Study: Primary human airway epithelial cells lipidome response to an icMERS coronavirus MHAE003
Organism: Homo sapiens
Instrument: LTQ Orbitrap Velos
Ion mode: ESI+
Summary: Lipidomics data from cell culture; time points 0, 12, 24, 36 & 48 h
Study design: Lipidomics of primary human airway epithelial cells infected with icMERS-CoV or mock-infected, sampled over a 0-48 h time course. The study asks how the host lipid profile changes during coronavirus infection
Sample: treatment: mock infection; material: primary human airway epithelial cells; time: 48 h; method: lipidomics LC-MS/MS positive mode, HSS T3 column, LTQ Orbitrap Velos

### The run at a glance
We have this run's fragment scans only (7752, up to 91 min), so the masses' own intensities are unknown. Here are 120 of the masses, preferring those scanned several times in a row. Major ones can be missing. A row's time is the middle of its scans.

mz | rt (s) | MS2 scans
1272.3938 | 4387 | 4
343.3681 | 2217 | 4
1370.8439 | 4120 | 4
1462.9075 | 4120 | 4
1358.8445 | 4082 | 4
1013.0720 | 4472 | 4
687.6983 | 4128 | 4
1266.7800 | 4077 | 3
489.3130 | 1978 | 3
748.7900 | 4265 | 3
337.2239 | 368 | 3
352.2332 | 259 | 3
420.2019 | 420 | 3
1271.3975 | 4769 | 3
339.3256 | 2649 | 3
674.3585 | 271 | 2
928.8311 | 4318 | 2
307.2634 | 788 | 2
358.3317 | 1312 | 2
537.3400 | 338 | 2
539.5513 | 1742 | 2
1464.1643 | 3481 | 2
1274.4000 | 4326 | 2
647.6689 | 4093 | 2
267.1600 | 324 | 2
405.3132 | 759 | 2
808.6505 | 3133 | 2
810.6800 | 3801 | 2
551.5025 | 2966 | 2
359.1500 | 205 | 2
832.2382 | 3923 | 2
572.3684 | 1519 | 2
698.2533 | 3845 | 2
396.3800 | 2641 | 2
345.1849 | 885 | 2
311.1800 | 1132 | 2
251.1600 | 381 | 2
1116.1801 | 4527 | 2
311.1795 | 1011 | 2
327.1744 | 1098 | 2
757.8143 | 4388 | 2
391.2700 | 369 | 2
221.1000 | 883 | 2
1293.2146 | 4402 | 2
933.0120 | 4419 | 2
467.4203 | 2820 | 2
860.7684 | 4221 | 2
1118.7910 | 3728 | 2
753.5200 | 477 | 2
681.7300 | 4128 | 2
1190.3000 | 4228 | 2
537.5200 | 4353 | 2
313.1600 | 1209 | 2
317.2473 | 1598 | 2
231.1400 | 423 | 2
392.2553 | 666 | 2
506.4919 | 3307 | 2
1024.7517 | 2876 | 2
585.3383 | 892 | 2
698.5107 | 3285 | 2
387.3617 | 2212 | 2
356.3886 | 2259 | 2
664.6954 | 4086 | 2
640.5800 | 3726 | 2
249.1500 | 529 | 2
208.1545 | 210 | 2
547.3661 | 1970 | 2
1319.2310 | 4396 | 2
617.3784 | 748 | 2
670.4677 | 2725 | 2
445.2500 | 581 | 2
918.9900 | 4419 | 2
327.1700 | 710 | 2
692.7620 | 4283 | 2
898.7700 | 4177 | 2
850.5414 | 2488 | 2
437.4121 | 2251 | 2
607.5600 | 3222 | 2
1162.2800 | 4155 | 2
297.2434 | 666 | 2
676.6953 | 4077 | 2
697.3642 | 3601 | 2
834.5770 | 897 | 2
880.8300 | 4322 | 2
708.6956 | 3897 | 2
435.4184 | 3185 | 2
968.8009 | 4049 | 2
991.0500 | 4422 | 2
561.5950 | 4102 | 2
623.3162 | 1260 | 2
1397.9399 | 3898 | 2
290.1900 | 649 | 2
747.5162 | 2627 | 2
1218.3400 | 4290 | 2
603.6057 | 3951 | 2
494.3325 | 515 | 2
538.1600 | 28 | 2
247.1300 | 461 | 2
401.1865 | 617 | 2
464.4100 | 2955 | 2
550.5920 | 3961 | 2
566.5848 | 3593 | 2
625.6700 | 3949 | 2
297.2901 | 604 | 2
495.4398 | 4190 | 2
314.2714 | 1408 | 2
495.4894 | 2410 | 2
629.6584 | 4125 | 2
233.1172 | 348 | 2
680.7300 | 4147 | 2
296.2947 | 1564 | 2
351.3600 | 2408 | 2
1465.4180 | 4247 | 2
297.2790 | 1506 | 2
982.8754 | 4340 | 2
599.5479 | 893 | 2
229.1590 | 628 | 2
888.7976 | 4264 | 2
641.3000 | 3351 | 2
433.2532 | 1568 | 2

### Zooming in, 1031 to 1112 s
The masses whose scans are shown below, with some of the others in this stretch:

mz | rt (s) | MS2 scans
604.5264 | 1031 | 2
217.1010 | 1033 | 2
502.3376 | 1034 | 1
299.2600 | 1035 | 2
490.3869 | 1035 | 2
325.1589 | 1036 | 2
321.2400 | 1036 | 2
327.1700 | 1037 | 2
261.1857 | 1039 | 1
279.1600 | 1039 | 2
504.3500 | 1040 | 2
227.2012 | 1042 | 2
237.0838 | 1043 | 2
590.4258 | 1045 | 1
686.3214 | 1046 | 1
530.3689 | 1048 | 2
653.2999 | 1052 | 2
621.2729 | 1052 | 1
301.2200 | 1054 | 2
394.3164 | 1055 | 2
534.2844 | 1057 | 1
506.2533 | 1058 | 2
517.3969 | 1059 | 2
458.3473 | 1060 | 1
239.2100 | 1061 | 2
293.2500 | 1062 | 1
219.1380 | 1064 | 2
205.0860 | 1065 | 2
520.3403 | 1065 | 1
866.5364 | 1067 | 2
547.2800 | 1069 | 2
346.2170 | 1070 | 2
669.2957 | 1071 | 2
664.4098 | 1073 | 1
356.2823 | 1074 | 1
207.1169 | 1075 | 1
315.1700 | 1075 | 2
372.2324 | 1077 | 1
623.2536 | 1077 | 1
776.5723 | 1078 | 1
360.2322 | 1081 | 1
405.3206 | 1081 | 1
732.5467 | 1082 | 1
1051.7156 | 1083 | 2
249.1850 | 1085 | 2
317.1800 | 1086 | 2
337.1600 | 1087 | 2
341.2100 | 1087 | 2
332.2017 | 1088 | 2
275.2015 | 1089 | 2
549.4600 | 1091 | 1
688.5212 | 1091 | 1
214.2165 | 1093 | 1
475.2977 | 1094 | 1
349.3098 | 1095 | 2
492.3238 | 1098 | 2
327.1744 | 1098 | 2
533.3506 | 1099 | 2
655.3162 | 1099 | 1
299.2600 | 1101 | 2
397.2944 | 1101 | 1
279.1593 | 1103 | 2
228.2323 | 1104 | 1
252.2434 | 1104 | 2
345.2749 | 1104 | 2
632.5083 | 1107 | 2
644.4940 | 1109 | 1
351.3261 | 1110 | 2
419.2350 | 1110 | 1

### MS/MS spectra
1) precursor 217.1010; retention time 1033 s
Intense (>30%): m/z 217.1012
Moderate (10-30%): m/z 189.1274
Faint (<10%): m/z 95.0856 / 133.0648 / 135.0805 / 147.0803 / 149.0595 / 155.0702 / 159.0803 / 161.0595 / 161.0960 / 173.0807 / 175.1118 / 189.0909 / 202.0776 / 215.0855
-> Composition C17H13+; not identified further.

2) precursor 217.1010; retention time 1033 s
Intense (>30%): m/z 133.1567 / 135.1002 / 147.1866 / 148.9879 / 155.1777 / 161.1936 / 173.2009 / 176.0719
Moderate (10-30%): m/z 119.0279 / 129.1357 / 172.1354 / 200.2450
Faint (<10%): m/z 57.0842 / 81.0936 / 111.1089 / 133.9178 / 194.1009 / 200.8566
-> Composition C17H13+; not identified further. A better scan would help confirm this. Much of the strong signal is not assigned to this ion.

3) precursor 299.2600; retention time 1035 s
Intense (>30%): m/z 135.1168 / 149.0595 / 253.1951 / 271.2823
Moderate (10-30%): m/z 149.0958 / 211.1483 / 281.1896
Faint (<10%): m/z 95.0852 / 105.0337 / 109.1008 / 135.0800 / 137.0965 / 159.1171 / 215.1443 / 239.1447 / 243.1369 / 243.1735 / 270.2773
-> Tentative composition C18H35O3+.

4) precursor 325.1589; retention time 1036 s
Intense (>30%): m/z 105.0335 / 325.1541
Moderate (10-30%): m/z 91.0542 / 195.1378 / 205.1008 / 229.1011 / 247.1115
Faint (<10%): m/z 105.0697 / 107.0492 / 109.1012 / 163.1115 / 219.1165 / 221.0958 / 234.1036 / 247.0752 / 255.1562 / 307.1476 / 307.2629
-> Ion C24H21O+, likely [M+H]+ of C24H20O; structure open. Confidence 0.73.
Fragment ions: m/z 91.0542 C7H7+; m/z 105.0335 C7H5O+; m/z 105.0697 C8H9+; m/z 107.0492 C7H7O+; m/z 109.1012 C8H13+; m/z 205.1008 C16H13+ loss of C8H8O; m/z 219.1165 C17H15+ loss of C7H6O; m/z 221.0958 C16H13O+ loss of C8H8; m/z 229.1011 C18H13+ loss of C6H8O; m/z 247.1115 C18H15O+ loss of C6H6; m/z 307.1476 C24H19+ loss of H2O

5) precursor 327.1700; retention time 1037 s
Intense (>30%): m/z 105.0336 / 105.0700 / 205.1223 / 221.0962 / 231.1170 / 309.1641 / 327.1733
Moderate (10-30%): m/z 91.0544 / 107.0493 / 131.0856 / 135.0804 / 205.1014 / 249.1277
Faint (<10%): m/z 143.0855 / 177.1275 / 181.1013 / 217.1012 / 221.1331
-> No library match. Formula: undetermined. Low-mass fragments fit 143.0855 C11H11+, 131.0856 C10H11+, 105.0700 C8H9+, 91.0544 C7H7+. Possible markers: 91.0544 (benzyl or tropylium).

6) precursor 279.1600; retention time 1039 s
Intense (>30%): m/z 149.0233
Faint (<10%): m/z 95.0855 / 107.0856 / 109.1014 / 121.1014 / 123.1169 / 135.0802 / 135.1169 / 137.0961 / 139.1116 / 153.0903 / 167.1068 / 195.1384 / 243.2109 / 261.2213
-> Ion C16H23O4+, likely [M+H]+ of C16H22O4; structure open. Confidence 0.95. Likely class: Benzene and substituted derivatives.
Fragment ions: m/z 109.1014 C8H13+ loss of C8H10O4; m/z 149.0233 C8H5O3+ loss of C8H18O

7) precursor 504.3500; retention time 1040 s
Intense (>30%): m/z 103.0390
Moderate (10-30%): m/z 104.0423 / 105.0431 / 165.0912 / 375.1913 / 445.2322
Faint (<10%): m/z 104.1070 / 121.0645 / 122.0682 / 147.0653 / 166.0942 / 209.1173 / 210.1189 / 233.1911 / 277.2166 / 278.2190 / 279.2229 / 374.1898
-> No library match. Formula: undetermined. Low-mass fragments fit 104.1070 C5H14NO+, 103.0390 C4H7O3+.

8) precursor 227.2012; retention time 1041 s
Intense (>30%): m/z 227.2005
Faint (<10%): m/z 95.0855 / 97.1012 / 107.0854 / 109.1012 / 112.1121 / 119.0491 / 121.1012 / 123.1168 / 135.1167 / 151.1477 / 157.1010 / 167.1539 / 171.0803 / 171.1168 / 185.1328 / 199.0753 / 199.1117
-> Ion C14H27O2+, likely [M+H]+ of C14H26O2; structure open.

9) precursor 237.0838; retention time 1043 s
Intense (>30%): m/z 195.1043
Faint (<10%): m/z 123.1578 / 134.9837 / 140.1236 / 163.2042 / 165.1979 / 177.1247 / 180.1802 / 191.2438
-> Reads as inorganic or metal-containing ion. A better scan would help confirm this. Confidence 0.91.

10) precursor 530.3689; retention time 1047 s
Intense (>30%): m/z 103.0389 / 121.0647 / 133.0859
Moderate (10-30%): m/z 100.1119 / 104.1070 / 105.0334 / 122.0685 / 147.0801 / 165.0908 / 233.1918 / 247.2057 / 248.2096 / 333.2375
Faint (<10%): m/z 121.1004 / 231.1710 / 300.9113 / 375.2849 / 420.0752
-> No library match. Formula: undetermined. Low-mass fragments fit 121.1004 C9H13+, 104.1070 C5H14NO+, 103.0389 C4H7O3+, 100.1119 C6H14N+. Possible markers: 104.1070 (choline).

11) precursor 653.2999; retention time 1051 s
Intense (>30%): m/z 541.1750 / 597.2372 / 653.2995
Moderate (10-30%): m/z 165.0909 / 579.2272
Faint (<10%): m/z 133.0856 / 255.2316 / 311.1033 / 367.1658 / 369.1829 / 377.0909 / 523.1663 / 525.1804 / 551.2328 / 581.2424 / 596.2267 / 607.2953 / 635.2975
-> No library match. Candidate ion formulas, none certain: C40H42N2NaO5+ 0.26; C42H41N2O5+ 0.09. Neutral losses: C4H8 to 597.2372.

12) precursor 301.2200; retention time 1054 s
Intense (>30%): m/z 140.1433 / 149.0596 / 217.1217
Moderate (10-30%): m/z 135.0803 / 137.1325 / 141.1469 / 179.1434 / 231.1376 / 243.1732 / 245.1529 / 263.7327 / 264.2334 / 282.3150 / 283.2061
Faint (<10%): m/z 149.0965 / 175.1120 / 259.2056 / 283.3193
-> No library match. Formula: undetermined. Low-mass fragments fit 137.1325 C10H17+.

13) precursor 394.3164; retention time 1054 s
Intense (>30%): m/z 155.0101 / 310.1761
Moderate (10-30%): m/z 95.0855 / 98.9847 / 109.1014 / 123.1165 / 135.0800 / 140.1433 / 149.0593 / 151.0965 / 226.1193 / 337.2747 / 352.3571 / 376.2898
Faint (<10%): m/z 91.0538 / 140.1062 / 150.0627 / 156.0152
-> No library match. Formula: undetermined. Low-mass fragments fit 140.1433 C9H18N+, 123.1165 C9H15+, 109.1014 C8H13+, 95.0855 C7H11+, 91.0538 C7H7+.

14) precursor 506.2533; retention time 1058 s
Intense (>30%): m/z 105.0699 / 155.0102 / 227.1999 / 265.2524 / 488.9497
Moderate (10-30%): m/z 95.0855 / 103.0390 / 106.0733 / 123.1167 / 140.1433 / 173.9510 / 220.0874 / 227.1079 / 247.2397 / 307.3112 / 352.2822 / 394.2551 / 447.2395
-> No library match. Formula: undetermined. Low-mass fragments fit 140.1433 C9H18N+, 123.1167 C9H15+, 105.0699 C8H9+, 103.0390 C4H7O3+, 95.0855 C7H11+.

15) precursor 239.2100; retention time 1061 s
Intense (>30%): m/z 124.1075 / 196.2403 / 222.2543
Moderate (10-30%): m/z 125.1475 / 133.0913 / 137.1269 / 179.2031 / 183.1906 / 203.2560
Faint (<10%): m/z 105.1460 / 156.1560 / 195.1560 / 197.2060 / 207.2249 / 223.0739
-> Composition C14H27N2O+; not identified further. A better scan would help confirm this. Much of the strong signal is not assigned to this ion.

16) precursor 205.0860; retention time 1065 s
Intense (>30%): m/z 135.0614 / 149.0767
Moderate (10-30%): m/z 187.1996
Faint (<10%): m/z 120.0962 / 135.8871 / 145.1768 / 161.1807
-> Tentative composition C12H13O3+. A better scan would help confirm this. Much of the strong signal is not assigned to this ion.

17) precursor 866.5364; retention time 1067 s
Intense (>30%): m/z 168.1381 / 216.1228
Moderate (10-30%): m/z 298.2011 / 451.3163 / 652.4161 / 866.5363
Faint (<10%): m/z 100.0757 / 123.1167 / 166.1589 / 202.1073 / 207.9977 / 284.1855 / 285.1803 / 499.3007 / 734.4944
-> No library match. Formula: undetermined. Low-mass fragments fit 166.1589 C11H20N+, 123.1167 C9H15+.

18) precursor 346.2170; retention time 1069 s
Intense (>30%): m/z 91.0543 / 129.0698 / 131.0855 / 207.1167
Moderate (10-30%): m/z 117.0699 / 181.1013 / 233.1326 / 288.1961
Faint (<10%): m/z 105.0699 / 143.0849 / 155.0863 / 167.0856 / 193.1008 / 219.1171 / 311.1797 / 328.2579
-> Tentative composition C24H28NO+. Confidence 0.82.
Fragment ions: m/z 91.0543 C7H7+; m/z 105.0699 C8H9+; m/z 117.0699 C9H9+; m/z 129.0698 C10H9+; m/z 131.0855 C10H11+; m/z 167.0856 C13H11+ loss of C11H17NO; m/z 181.1013 C14H13+ loss of C10H15NO; m/z 193.1008 C15H13+ loss of C9H15NO; m/z 207.1167 C16H15+ loss of C8H13NO; m/z 219.1171 C17H15+ loss of C7H13NO; m/z 233.1326 C18H17+ loss of C6H11NO; m/z 311.1797 C24H23+ loss of H2O + NH3

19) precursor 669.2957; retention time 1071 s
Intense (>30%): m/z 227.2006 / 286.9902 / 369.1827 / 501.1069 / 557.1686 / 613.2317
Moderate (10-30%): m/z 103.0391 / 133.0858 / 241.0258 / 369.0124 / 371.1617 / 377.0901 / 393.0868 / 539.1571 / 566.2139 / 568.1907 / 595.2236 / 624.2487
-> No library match. Formula: undetermined. Neutral losses: C4H8 to 613.2317. Low-mass fragments fit 103.0391 C4H7O3+.

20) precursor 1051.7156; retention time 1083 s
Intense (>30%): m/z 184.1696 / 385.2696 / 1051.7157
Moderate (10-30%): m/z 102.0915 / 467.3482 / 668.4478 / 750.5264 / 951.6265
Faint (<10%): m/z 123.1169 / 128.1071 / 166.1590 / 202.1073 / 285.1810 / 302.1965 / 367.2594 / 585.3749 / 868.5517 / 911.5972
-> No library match. Formula: undetermined. Low-mass fragments fit 166.1590 C11H20N+, 123.1169 C9H15+.

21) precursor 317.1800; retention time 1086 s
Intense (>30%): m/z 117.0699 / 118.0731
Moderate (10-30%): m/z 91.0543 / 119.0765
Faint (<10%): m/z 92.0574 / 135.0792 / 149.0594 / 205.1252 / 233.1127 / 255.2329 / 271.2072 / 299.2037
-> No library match. Formula: undetermined. Low-mass fragments fit 117.0699 C9H9+, 91.0543 C7H7+.

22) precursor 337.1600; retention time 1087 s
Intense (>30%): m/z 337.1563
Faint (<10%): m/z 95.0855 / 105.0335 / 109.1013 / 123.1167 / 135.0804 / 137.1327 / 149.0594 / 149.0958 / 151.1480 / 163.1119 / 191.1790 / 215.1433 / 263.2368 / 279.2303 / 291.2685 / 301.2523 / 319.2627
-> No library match. Formula: undetermined. Low-mass fragments fit 151.1480 C11H19+, 137.1327 C10H17+, 123.1167 C9H15+, 109.1013 C8H13+, 95.0855 C7H11+.

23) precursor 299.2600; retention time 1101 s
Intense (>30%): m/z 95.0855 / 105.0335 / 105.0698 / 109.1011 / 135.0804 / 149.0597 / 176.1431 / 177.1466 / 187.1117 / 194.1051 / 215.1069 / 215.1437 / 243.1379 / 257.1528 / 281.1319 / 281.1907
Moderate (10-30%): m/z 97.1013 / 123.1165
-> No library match. Formula: undetermined. Low-mass fragments fit 97.1013 C7H13+, 95.0855 C7H11+.

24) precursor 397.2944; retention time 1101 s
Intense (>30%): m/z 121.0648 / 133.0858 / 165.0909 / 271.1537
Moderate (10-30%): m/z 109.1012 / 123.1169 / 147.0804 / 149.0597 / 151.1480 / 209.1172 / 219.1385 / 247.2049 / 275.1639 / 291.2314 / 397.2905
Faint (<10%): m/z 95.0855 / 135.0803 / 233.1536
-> [M+H]+ of C23H40O5; a weak lead is nonoxynol 4, CCCCCCCCCc1ccc(OCCOCCOCCOCCO)cc1 or something close to it. Confidence 0.51.
Structure candidates for C23H40O5 [M+H]+, most likely first: nonoxynol 4, CCCCCCCCCc1ccc(OCCOCCOCCOCCO)cc1 9%; CCCCCCC(C)(C)c1ccc(OCCOCCOCCOCCO)cc1 6%; something else 85%
Fragment ions: m/z 95.0855 C7H11+; m/z 109.1012 C8H13+; m/z 121.0648 C8H9O+; m/z 123.1169 C9H15+; m/z 135.0803 C9H11O+; m/z 147.0804 C10H11O+; m/z 149.0597 C9H9O2+; m/z 151.1480 C11H19+; m/z 165.0909 C10H13O2+; m/z 209.1172 C12H17O3+ loss of C11H24O2; m/z 247.2049 C17H27O+ loss of C6H14O4; m/z 271.1537 C14H23O5+ loss of C9H18; m/z 291.2314 C19H31O2+ loss of C4H10O3; m/z 397.2905 C23H41O5+ (precursor)

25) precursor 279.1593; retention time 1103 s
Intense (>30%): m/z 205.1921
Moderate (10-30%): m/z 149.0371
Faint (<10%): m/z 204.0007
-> Tentative composition C16H23O4+. Much of the strong signal is not assigned to this ion.

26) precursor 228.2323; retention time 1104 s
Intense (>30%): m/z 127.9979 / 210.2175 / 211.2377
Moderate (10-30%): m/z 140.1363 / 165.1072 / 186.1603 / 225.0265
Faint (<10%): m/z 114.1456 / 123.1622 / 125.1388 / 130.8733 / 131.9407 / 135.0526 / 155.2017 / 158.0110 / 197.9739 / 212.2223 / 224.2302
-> Tentative composition C14H30NO+. A better scan would help confirm this. Much of the strong signal is not assigned to this ion.

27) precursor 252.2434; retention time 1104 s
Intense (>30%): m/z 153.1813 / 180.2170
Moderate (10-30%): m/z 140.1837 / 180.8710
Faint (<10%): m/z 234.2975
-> Composition C15H30N3+; not identified further. A better scan would help confirm this. Much of the strong signal is not assigned to this ion.

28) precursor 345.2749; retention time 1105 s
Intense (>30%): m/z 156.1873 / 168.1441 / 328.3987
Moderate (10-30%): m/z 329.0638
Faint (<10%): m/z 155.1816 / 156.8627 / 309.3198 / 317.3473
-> Tentative composition C21H38NaO2+. Another ion of the same compound would help confirm this. Much of the strong signal is not assigned to this ion.

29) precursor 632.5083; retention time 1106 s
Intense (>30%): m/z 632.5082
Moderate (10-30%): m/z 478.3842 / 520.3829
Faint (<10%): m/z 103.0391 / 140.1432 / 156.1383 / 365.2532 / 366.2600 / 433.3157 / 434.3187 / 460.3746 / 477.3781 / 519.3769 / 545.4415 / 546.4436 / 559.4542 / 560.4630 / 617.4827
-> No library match. Candidate ion formulas, none certain: C35H70NO8+ 0.53. Assuming C35H70NO8+: assigned ions: 559.4542 C32H63O7+, 545.4415 C31H61O7+, 520.3829 C27H54NO8+, 477.3781 C26H53O7+, 433.3157 C23H45O7+, 365.2532 C18H37O7+, 156.1383 C9H18NO+, 103.0391 C4H7O3+.

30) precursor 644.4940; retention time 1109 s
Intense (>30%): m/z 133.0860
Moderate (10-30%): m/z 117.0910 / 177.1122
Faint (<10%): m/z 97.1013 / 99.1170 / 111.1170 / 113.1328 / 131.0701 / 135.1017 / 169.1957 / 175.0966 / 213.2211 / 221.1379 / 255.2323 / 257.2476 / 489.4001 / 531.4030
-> [M+NH4]+ of C32H66O11; a weak lead is CCCCCCCCCCCCOCCOCCOCCOCCOCCOCCOCCOCCOCCOCCO or something close to it. Confidence 0.70.
Fragment ions: m/z 97.1013 C7H13+; m/z 111.1170 C8H15+; m/z 117.0910 C6H13O2+; m/z 131.0701 C6H11O3+; m/z 133.0860 C6H13O3+; m/z 177.1122 C8H17O4+; m/z 257.2476 C16H33O2+

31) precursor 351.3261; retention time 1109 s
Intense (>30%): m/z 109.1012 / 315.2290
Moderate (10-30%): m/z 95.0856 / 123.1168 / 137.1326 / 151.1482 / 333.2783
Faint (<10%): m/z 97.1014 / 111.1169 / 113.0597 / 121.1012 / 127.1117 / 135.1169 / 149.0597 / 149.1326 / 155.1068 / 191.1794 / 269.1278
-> Ion C23H43O2+, likely [M+H]+ of C23H42O2; structure open. Confidence 0.80.
Fragment ions: m/z 95.0856 C7H11+; m/z 97.1014 C7H13+; m/z 109.1012 C8H13+; m/z 111.1169 C8H15+; m/z 113.0597 C6H9O2+; m/z 121.1012 C9H13+; m/z 123.1168 C9H15+; m/z 127.1117 C8H15O+; m/z 135.1169 C10H15+; m/z 137.1326 C10H17+; m/z 149.1326 C11H17+; m/z 151.1482 C11H19+; m/z 155.1068 C9H15O2+ loss of C14H28; m/z 191.1794 C14H23+ loss of C9H20O2

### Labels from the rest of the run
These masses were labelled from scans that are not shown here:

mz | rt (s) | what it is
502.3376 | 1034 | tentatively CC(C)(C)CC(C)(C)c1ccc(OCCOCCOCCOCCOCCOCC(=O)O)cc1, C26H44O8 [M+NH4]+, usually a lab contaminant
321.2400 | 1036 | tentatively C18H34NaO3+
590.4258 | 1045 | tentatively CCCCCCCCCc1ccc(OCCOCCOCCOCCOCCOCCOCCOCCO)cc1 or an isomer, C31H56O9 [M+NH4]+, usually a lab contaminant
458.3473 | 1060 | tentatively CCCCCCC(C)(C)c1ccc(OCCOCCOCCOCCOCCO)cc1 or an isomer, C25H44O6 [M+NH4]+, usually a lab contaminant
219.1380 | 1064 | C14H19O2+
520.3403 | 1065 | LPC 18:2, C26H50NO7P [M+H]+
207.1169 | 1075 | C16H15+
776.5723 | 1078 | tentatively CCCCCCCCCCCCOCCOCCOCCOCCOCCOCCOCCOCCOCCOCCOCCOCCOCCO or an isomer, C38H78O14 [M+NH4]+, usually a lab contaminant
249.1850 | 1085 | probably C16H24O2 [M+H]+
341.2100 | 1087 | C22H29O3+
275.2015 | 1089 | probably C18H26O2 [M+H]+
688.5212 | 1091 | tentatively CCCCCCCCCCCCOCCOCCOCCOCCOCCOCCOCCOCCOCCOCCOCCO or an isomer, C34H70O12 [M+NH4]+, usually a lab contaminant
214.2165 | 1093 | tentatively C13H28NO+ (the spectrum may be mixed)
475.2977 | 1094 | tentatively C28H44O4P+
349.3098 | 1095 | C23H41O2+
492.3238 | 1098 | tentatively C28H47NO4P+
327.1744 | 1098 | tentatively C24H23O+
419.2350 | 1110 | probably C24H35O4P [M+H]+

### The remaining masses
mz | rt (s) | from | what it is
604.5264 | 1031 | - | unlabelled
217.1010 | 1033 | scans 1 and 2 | probably C17H13+
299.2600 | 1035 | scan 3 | tentatively C18H35O3+
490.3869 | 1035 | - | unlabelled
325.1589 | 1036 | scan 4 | probably C24H20O [M+H]+
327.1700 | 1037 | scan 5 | unlabelled
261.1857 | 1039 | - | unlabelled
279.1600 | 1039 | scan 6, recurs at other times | probably C16H22O4 [M+H]+ (perhaps background, or a peak's tail)
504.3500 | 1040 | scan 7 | unlabelled
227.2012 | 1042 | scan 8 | probably C14H26O2 [M+H]+
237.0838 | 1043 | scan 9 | probably an inorganic or metal-containing ion
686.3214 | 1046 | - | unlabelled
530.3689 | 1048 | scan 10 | unlabelled
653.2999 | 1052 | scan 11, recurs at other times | unlabelled (perhaps background, or a peak's tail)
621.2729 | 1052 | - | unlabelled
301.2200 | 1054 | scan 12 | unlabelled
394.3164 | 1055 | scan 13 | unlabelled
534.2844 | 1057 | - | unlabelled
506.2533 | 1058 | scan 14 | unlabelled
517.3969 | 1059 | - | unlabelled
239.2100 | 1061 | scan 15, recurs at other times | probably C14H27N2O+ (the spectrum may be mixed) (perhaps background, or a peak's tail)
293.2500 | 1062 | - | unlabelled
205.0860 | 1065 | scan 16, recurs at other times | tentatively C12H13O3+ (the spectrum may be mixed) (perhaps background, or a peak's tail)
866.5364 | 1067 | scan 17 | unlabelled
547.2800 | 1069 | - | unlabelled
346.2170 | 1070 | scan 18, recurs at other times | tentatively C24H28NO+ (perhaps background, or a peak's tail)
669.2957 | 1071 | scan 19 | unlabelled
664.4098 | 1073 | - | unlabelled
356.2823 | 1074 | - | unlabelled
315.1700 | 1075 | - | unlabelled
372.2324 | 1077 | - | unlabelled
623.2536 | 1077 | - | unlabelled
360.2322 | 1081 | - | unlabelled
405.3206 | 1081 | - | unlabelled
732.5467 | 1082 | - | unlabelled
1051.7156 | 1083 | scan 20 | unlabelled
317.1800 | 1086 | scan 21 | unlabelled
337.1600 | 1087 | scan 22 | unlabelled
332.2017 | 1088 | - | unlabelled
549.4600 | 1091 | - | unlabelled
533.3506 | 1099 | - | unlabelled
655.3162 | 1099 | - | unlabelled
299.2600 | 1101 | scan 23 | unlabelled
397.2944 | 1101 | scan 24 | tentatively nonoxynol 4 or an isomer, C23H40O5 [M+H]+, usually a lab contaminant
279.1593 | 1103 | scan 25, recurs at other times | tentatively C16H23O4+ (the spectrum may be mixed) (perhaps background, or a peak's tail)
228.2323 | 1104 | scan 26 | tentatively C14H30NO+ (the spectrum may be mixed)
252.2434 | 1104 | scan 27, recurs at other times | probably C15H30N3+ (the spectrum may be mixed) (perhaps background, or a peak's tail)
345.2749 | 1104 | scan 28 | tentatively C21H38NaO2+ (the spectrum may be mixed)
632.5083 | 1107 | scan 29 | unlabelled
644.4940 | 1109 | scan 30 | tentatively CCCCCCCCCCCCOCCOCCOCCOCCOCCOCCOCCOCCOCCOCCO or an isomer, C32H66O11 [M+NH4]+, usually a lab contaminant
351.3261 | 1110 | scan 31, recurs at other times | probably C23H42O2 [M+H]+ (perhaps background, or a peak's tail)